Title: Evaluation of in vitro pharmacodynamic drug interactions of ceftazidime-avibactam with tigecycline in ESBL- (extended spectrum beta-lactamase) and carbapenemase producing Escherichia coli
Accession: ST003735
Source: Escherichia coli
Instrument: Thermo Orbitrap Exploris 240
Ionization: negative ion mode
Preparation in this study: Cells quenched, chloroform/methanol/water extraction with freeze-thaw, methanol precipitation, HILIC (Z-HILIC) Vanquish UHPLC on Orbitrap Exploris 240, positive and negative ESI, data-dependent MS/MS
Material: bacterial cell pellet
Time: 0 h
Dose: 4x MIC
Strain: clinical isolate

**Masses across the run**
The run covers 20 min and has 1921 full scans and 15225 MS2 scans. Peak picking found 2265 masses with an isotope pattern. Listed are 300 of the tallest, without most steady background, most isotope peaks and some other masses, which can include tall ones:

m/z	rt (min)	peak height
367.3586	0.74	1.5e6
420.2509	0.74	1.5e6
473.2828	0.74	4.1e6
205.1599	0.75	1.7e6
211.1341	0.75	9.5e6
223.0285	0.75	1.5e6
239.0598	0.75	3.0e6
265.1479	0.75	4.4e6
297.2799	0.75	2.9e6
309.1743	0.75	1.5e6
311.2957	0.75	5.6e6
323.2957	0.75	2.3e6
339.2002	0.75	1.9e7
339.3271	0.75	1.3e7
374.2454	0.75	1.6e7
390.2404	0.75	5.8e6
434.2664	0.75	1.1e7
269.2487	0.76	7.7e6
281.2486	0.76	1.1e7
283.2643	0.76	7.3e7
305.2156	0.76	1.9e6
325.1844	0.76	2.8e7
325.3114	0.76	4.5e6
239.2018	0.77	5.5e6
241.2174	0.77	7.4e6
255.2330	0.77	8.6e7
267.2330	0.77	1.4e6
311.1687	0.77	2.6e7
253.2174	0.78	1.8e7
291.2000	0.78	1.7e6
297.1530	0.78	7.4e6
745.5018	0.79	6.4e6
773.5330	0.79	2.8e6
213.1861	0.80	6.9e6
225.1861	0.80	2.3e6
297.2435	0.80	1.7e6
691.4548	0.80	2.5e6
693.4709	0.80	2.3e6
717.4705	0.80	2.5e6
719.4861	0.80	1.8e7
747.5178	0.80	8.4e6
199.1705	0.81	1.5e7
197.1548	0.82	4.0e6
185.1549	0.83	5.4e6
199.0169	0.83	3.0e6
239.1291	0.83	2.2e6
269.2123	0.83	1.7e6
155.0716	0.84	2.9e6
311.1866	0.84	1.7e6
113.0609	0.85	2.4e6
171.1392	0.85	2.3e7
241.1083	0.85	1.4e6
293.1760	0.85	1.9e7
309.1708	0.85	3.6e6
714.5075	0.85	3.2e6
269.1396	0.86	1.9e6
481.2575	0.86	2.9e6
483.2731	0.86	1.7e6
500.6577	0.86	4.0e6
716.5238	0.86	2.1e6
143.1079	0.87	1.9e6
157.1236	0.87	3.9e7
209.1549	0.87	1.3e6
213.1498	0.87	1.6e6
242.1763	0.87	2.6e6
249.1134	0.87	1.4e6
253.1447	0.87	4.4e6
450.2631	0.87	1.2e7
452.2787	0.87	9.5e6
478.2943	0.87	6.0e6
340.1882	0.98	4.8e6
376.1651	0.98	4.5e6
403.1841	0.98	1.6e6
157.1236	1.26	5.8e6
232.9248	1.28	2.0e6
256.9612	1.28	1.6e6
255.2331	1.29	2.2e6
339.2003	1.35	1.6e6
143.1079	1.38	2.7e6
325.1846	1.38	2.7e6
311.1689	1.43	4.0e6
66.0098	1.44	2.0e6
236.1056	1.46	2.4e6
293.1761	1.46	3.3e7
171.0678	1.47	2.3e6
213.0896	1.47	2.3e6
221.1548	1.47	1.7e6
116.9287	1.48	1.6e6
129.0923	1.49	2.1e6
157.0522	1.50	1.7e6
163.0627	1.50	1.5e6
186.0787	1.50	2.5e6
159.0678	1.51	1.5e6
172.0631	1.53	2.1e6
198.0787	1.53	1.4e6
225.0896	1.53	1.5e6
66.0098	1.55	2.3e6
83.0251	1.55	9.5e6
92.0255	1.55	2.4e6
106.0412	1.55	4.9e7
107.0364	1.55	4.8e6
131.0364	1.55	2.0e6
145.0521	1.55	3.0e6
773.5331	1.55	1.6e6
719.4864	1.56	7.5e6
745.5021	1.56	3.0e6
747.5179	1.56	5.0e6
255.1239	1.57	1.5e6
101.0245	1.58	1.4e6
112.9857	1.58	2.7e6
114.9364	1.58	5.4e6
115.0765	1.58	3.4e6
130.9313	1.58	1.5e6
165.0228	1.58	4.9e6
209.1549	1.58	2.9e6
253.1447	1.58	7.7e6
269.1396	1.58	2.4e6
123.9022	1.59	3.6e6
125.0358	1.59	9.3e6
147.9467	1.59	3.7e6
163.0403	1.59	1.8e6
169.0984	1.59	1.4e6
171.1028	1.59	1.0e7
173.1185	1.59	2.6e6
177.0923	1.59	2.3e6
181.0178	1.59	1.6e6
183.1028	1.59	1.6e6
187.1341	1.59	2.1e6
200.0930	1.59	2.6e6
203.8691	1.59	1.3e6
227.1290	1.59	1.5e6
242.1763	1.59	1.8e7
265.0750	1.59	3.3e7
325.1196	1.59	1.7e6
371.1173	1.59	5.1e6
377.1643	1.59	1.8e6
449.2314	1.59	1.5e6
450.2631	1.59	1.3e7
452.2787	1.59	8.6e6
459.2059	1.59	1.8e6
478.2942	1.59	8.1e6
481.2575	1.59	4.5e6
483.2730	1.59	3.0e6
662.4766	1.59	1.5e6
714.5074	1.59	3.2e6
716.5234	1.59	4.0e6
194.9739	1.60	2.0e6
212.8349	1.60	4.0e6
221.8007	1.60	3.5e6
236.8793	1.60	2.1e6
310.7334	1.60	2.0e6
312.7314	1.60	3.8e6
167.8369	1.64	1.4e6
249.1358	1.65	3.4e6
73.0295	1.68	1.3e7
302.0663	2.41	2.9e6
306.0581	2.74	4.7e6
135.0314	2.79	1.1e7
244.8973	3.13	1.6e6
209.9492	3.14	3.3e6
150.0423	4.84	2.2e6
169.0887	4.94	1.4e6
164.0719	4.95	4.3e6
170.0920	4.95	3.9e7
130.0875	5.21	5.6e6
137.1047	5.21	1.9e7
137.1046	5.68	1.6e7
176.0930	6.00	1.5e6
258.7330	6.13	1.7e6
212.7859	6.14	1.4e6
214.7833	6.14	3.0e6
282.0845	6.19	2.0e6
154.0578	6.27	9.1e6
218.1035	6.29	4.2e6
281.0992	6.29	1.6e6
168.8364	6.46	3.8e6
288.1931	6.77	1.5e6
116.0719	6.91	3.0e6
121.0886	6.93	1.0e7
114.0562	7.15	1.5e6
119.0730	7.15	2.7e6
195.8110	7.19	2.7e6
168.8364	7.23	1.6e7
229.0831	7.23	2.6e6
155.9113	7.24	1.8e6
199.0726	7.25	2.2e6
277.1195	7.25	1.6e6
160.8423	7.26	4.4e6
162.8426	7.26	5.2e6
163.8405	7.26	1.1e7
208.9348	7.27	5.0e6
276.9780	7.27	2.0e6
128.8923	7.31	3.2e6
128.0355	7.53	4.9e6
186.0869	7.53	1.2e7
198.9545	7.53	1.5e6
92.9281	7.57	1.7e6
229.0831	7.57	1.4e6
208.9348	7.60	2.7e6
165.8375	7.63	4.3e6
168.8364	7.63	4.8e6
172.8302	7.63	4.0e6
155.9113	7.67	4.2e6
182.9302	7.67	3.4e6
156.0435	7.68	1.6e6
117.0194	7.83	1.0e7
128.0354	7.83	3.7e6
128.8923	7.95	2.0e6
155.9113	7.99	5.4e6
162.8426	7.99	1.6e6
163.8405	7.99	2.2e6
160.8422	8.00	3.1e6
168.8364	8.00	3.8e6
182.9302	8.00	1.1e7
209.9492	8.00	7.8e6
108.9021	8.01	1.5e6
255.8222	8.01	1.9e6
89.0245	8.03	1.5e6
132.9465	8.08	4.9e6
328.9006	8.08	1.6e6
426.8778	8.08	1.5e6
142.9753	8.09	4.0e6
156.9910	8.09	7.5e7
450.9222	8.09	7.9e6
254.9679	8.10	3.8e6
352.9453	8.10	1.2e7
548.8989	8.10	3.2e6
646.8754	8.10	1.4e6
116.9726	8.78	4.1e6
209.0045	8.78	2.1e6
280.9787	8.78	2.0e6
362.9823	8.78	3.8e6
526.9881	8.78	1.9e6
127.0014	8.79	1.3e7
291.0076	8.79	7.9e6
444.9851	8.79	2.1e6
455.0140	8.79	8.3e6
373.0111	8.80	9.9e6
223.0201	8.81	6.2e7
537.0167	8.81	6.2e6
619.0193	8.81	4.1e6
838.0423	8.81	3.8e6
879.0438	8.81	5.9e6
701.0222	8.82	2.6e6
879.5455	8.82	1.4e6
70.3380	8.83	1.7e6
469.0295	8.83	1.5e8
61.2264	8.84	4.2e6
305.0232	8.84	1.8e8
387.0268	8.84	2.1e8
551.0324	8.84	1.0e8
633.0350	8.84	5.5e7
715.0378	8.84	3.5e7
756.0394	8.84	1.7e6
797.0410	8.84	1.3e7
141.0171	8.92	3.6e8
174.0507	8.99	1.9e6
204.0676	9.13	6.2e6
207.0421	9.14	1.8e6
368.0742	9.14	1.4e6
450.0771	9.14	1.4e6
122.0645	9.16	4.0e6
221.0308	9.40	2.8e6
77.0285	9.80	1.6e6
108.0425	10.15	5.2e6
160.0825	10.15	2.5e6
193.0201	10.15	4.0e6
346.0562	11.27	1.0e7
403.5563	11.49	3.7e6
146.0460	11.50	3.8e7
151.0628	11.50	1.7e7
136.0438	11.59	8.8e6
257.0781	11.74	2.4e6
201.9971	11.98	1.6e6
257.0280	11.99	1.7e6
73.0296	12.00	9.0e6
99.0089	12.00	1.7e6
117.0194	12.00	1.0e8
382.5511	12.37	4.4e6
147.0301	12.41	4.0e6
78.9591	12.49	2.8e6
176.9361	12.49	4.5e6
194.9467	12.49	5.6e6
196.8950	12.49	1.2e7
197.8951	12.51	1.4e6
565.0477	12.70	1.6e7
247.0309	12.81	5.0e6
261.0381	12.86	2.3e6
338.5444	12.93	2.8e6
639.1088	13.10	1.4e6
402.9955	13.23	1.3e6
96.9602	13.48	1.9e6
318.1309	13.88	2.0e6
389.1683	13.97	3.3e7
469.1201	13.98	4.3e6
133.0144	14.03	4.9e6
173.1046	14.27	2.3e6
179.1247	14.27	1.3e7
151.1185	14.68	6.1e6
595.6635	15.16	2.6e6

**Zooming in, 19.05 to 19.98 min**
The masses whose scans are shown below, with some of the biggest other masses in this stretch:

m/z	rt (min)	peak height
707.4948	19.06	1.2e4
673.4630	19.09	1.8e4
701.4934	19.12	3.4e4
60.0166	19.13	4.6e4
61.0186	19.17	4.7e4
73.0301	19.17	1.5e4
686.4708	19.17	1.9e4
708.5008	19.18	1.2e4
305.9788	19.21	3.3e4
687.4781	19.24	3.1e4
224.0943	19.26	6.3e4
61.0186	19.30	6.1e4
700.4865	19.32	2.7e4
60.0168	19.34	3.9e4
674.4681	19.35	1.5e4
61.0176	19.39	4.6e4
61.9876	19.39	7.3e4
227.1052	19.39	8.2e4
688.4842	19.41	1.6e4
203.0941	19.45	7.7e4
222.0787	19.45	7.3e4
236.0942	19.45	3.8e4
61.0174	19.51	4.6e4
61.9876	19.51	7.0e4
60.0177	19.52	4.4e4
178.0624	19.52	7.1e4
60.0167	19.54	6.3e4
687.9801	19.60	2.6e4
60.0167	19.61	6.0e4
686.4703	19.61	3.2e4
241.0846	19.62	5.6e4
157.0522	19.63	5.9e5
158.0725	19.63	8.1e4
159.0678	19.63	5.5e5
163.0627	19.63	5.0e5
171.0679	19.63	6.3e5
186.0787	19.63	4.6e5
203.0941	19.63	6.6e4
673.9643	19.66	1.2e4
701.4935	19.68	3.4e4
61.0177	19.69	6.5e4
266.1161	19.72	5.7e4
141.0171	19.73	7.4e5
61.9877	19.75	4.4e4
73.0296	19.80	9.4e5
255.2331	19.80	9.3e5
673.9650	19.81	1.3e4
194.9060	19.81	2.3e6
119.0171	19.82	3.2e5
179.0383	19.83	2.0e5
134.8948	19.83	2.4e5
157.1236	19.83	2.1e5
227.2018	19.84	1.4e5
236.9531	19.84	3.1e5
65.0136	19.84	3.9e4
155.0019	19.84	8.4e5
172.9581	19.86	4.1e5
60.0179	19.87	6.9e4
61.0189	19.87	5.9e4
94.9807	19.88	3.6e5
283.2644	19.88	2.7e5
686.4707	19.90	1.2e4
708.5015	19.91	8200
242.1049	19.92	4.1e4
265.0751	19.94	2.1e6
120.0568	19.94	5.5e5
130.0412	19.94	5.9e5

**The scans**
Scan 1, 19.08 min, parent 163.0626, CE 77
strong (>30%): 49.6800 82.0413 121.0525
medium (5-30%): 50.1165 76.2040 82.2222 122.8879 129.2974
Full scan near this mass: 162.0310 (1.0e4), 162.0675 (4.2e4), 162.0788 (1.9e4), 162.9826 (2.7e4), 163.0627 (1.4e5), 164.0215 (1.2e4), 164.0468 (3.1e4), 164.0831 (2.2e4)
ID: Likely formula C7H8N4O ([M-H]-, ion C7H7N4O-). Some main peaks are unassigned, so the spectrum may be mixed.

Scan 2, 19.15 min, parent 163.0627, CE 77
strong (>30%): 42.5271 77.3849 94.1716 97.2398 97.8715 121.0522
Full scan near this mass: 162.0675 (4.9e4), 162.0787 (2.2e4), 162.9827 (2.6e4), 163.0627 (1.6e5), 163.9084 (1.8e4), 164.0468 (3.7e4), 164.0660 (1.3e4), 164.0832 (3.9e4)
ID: Ion formula C7H7N4O-; adduct and structure open. This scan alone may not settle the call. Some main peaks are unassigned, so the spectrum may be mixed.

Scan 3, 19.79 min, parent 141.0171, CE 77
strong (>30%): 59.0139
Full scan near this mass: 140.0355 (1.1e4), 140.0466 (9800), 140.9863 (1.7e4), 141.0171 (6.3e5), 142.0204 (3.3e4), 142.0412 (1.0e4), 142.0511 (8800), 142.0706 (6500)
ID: Ion formula probably C4H6NaO4-. This ion alone may not settle the call.
Peak assignments:
- 59.0139 C2H3O2-

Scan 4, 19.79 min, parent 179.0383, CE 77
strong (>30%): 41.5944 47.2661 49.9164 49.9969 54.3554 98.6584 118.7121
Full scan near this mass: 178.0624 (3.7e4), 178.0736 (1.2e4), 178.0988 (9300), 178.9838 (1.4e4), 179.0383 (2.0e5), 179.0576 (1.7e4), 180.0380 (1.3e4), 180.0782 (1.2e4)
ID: Ion formula C6H11O4S-; adduct and structure open. This scan alone may not settle the call. Some main peaks are unassigned, so the spectrum may be mixed.

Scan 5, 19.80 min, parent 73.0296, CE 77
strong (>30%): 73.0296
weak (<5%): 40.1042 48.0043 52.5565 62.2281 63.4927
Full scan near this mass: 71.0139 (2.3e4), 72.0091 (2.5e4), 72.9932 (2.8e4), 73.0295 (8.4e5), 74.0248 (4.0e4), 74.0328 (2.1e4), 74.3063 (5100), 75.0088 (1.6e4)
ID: Ion formula C3H5O2-; adduct and structure open. This scan alone may not settle the call.

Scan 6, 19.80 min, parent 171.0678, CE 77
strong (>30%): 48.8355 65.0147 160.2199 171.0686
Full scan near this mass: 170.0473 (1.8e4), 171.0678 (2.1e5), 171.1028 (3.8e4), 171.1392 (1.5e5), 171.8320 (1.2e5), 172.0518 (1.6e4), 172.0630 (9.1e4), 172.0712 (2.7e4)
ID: Ion formula C9H7N4-; adduct and structure open. This scan alone may not settle the call.

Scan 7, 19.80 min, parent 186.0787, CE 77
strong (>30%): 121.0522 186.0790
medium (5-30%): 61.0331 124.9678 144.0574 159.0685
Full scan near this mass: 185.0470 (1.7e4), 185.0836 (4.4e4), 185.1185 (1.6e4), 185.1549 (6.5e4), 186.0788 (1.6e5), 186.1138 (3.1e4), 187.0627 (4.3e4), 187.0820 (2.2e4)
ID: Likely formula C9H9N5 ([M-H]-, ion C9H8N5-).
Peak assignments:
- 186.0790 C9H8N5- (precursor)
- 159.0685 C8H7N4-
- 144.0574 C8H6N3-
- 121.0522 C5H5N4-

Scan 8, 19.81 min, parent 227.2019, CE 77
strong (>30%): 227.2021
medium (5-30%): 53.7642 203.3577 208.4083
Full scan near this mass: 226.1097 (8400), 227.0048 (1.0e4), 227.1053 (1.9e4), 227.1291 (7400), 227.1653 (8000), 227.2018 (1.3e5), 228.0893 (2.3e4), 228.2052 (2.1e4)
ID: Ion formula C14H27O2-; adduct and structure open. This scan alone may not settle the call.

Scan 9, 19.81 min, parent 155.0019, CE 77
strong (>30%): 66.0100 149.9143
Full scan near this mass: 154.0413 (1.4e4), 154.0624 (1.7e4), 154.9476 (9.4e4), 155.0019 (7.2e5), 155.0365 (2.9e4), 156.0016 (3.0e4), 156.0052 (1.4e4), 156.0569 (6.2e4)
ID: Ion formula probably C3H7O5S-. This scan alone may not settle the call.

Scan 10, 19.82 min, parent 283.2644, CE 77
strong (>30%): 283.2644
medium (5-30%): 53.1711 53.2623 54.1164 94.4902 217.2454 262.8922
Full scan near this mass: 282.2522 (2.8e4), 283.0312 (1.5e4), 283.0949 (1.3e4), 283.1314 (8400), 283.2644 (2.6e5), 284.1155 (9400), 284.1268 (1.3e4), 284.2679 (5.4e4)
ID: Ion formula C18H35O2-; adduct and structure open. This scan alone may not settle the call.

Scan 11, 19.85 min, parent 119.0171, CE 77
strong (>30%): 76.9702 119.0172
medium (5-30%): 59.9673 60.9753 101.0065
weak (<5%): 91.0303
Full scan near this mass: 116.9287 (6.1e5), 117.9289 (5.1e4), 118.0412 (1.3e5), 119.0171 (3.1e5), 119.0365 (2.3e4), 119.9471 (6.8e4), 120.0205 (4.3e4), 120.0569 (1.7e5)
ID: Ion formula probably C4H7O2S-. Class: Sulfonyls.
Peak assignments:
- 119.0172 C4H7O2S- (precursor)
- 101.0065 C4H5OS-
- 76.9702 CHO2S-
- 60.9753 CHOS-

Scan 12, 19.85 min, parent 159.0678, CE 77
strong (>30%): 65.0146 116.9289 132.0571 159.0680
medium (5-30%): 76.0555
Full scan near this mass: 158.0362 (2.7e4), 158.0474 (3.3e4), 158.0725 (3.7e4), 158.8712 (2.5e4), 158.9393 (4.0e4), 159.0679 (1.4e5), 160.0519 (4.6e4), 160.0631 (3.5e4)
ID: Likely formula C8H8N4 ([M-H]-, ion C8H7N4-).
Peak assignments:
- 159.0680 C8H7N4- (precursor)
- 132.0571 C7H6N3-
- 65.0146 C3HN2-

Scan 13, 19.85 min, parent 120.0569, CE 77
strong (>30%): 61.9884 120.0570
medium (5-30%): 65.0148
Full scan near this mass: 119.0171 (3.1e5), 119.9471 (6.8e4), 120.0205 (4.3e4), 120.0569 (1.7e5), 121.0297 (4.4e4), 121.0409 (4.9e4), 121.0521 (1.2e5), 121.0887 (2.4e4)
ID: Ion formula C6H6N3-; adduct and structure open. This scan alone may not settle the call.

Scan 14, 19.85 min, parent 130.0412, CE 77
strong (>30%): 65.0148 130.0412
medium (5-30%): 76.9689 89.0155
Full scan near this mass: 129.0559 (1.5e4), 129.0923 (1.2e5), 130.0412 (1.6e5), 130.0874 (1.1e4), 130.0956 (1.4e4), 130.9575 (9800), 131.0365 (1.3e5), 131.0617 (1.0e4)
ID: Likely formula C7H5N3 ([M-H]-, ion C7H4N3-). This scan alone may not settle the call.
Peak assignments:
- 130.0412 C7H4N3- (precursor)
- 65.0148 C3HN2-
Structure candidates for C7H5N3 [M-H]-, most likely first:
- 3,4,10-triazabicyclo[5.3.0]deca-1(7),2,4,5,8-pentaene, C1=Cc2cc[nH]c2C=NN=1 (8%)
- 2,5,10-triazabicyclo[5.3.0]deca-1(7),2,3,5,8-pentaene, C1=CN=Cc2cc[nH]c2N=1 (6%)
- 1,4,10-triazabicyclo[5.3.0]deca-2,4,5,7,9-pentaene, C1=Cc2ccnn2C=CN=1 (4%)
- 1,4,9-triazabicyclo[5.3.0]deca-2,3,5,7,9-pentaene, C1=Cn2cncc2C=CN=1 (3%)
- none of these (79%)

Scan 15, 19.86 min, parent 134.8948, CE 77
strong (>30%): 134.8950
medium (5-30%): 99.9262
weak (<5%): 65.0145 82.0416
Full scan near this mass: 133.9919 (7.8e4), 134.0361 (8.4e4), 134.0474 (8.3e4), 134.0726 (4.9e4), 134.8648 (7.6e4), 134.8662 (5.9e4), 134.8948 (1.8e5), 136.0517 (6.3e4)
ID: Reads as inorganic or metal-containing ion. This scan alone may not settle the call. The spectrum may be mixed.

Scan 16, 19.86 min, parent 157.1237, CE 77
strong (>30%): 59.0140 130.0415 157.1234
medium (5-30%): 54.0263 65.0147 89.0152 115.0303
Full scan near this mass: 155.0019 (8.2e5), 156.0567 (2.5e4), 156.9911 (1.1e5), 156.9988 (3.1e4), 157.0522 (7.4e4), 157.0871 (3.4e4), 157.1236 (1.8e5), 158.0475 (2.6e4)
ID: Likely formula C9H18O2 ([M-H]-, ion C9H17O2-). The spectrum may be mixed.

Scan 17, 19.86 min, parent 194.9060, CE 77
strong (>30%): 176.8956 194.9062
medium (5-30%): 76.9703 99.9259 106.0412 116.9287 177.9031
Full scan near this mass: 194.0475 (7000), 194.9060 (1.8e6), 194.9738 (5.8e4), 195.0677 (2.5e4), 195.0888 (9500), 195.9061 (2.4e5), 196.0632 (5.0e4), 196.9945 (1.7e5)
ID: Reads as inorganic or metal-containing ion.

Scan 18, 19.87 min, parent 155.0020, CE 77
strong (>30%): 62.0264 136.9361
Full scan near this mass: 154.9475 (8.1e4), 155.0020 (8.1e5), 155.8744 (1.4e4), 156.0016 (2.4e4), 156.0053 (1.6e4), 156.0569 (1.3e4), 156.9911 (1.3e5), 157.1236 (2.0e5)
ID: Ion formula probably C3H7O5S-. This scan alone may not settle the call.

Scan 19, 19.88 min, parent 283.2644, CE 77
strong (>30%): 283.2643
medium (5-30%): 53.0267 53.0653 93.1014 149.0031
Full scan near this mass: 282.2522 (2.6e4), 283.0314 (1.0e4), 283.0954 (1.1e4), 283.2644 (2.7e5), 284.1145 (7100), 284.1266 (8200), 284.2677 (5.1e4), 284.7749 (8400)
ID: Ion formula C18H35O2-; adduct and structure open.

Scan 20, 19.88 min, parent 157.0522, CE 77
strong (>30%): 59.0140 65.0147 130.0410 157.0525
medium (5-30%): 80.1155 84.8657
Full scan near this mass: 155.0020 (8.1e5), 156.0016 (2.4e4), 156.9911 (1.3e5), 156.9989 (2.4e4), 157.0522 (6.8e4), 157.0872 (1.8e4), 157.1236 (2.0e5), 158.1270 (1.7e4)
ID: Ion formula C8H5N4-; adduct and structure open. This scan alone may not settle the call. The spectrum may be mixed.

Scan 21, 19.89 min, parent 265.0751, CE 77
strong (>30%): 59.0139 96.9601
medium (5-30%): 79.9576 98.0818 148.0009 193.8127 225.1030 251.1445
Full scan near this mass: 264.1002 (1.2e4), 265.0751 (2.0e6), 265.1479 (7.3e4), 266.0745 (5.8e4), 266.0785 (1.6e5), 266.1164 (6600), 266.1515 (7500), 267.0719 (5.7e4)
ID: Ion formula probably C10H17O6S-. This scan alone may not settle the call.
Peak assignments:
- 96.9601 HO4S-
- 59.0139 C2H3O2-

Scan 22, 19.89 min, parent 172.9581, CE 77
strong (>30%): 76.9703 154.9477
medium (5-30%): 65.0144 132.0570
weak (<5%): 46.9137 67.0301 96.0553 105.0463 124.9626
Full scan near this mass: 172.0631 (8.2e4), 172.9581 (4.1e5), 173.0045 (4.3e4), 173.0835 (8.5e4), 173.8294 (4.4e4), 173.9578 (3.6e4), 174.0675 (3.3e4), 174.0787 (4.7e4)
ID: Reads as inorganic or metal-containing ion. This scan alone may not settle the call.

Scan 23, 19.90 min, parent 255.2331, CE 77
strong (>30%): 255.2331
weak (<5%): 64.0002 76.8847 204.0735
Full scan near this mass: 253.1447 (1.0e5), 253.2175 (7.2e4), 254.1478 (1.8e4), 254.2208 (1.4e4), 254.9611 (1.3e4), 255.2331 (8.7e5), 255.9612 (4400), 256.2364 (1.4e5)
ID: Ion formula probably C16H31O2-.

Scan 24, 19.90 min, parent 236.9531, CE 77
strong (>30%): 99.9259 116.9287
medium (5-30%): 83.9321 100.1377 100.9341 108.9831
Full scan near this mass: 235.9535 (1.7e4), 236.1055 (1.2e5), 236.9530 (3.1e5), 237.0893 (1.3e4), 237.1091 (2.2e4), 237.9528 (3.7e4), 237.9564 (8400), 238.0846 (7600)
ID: Reads as inorganic or metal-containing ion. This scan alone may not settle the call.

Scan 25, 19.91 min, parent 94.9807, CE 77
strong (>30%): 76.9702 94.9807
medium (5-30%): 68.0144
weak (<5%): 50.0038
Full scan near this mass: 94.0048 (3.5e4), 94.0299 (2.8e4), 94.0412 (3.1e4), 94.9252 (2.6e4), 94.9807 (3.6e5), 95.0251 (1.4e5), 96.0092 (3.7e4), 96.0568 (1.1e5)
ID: Ion formula CH3O3S-; adduct and structure open. This scan alone may not settle the call.
Peak assignments:
- 94.9807 CH3O3S- (precursor)
- 76.9702 CHO2S-
Structure candidates for CH4O3S [M-H]-, most likely first:
- Methanesulfonic acid, CS(=O)(=O)O (20%)
- C=S(=O)(O)O (3%)
- none of these (77%)

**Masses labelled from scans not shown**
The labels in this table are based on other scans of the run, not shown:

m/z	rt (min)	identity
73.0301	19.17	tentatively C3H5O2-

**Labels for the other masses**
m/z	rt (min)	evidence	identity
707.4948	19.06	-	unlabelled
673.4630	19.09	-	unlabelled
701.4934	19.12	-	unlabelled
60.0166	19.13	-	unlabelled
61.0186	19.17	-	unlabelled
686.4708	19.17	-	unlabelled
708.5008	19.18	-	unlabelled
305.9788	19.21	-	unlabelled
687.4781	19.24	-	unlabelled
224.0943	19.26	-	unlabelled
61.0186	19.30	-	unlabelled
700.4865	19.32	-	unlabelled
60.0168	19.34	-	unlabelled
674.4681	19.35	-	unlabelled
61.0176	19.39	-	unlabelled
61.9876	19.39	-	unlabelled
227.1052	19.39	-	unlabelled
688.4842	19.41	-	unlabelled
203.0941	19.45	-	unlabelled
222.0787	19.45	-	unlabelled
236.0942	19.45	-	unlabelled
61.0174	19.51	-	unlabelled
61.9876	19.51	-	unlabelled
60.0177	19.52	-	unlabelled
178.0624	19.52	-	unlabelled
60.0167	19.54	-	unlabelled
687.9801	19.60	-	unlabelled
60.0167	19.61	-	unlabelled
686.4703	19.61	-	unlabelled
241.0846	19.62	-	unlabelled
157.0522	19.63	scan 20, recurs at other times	probably C8H5N4- (the spectrum may be mixed) (perhaps background, or a peak's tail)
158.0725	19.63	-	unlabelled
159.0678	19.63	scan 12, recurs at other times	probably C8H8N4 [M-H]- (perhaps background, or a peak's tail)
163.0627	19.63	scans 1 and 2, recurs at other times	probably C7H8N4O [M-H]- (the spectrum may be mixed) (perhaps background, or a peak's tail)
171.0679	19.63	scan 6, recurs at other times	probably C9H7N4- (perhaps background, or a peak's tail)
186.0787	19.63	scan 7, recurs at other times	probably C9H9N5 [M-H]- (perhaps background, or a peak's tail)
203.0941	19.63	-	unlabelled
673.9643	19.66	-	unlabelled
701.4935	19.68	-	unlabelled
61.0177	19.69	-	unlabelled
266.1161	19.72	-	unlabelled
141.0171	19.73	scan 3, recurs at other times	tentatively C4H6NaO4- (perhaps background, or a peak's tail)
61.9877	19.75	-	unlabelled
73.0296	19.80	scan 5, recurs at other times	probably C3H5O2- (perhaps background, or a peak's tail)
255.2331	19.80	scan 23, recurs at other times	tentatively C16H31O2- (perhaps background, or a peak's tail)
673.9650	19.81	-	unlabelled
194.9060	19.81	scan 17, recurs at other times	probably an inorganic or metal-containing ion (perhaps background, or a peak's tail)
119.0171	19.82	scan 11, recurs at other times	tentatively C4H7O2S- (perhaps background, or a peak's tail)
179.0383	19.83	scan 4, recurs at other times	probably C6H11O4S- (the spectrum may be mixed) (perhaps background, or a peak's tail)
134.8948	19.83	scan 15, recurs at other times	probably an inorganic or metal-containing ion (perhaps background, or a peak's tail)
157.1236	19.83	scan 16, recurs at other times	probably C9H18O2 [M-H]- (the spectrum may be mixed) (perhaps background, or a peak's tail)
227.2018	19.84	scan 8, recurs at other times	probably C14H27O2- (perhaps background, or a peak's tail)
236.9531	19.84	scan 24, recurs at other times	probably an inorganic or metal-containing ion (perhaps background, or a peak's tail)
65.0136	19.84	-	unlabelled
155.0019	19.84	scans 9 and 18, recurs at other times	tentatively C3H7O5S- (perhaps background, or a peak's tail)
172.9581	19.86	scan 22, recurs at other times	probably an inorganic or metal-containing ion (perhaps background, or a peak's tail)
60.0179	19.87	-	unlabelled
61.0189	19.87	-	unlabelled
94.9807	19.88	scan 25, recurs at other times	probably CH3O3S- (perhaps background, or a peak's tail)
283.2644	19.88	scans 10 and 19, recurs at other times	probably C18H35O2- (perhaps background, or a peak's tail)
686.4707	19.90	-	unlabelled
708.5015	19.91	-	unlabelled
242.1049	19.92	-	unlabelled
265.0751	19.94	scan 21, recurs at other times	tentatively C10H17O6S- (perhaps background, or a peak's tail)
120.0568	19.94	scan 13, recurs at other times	probably C6H6N3- (perhaps background, or a peak's tail)
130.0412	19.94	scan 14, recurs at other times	probably C7H5N3 [M-H]- (perhaps background, or a peak's tail)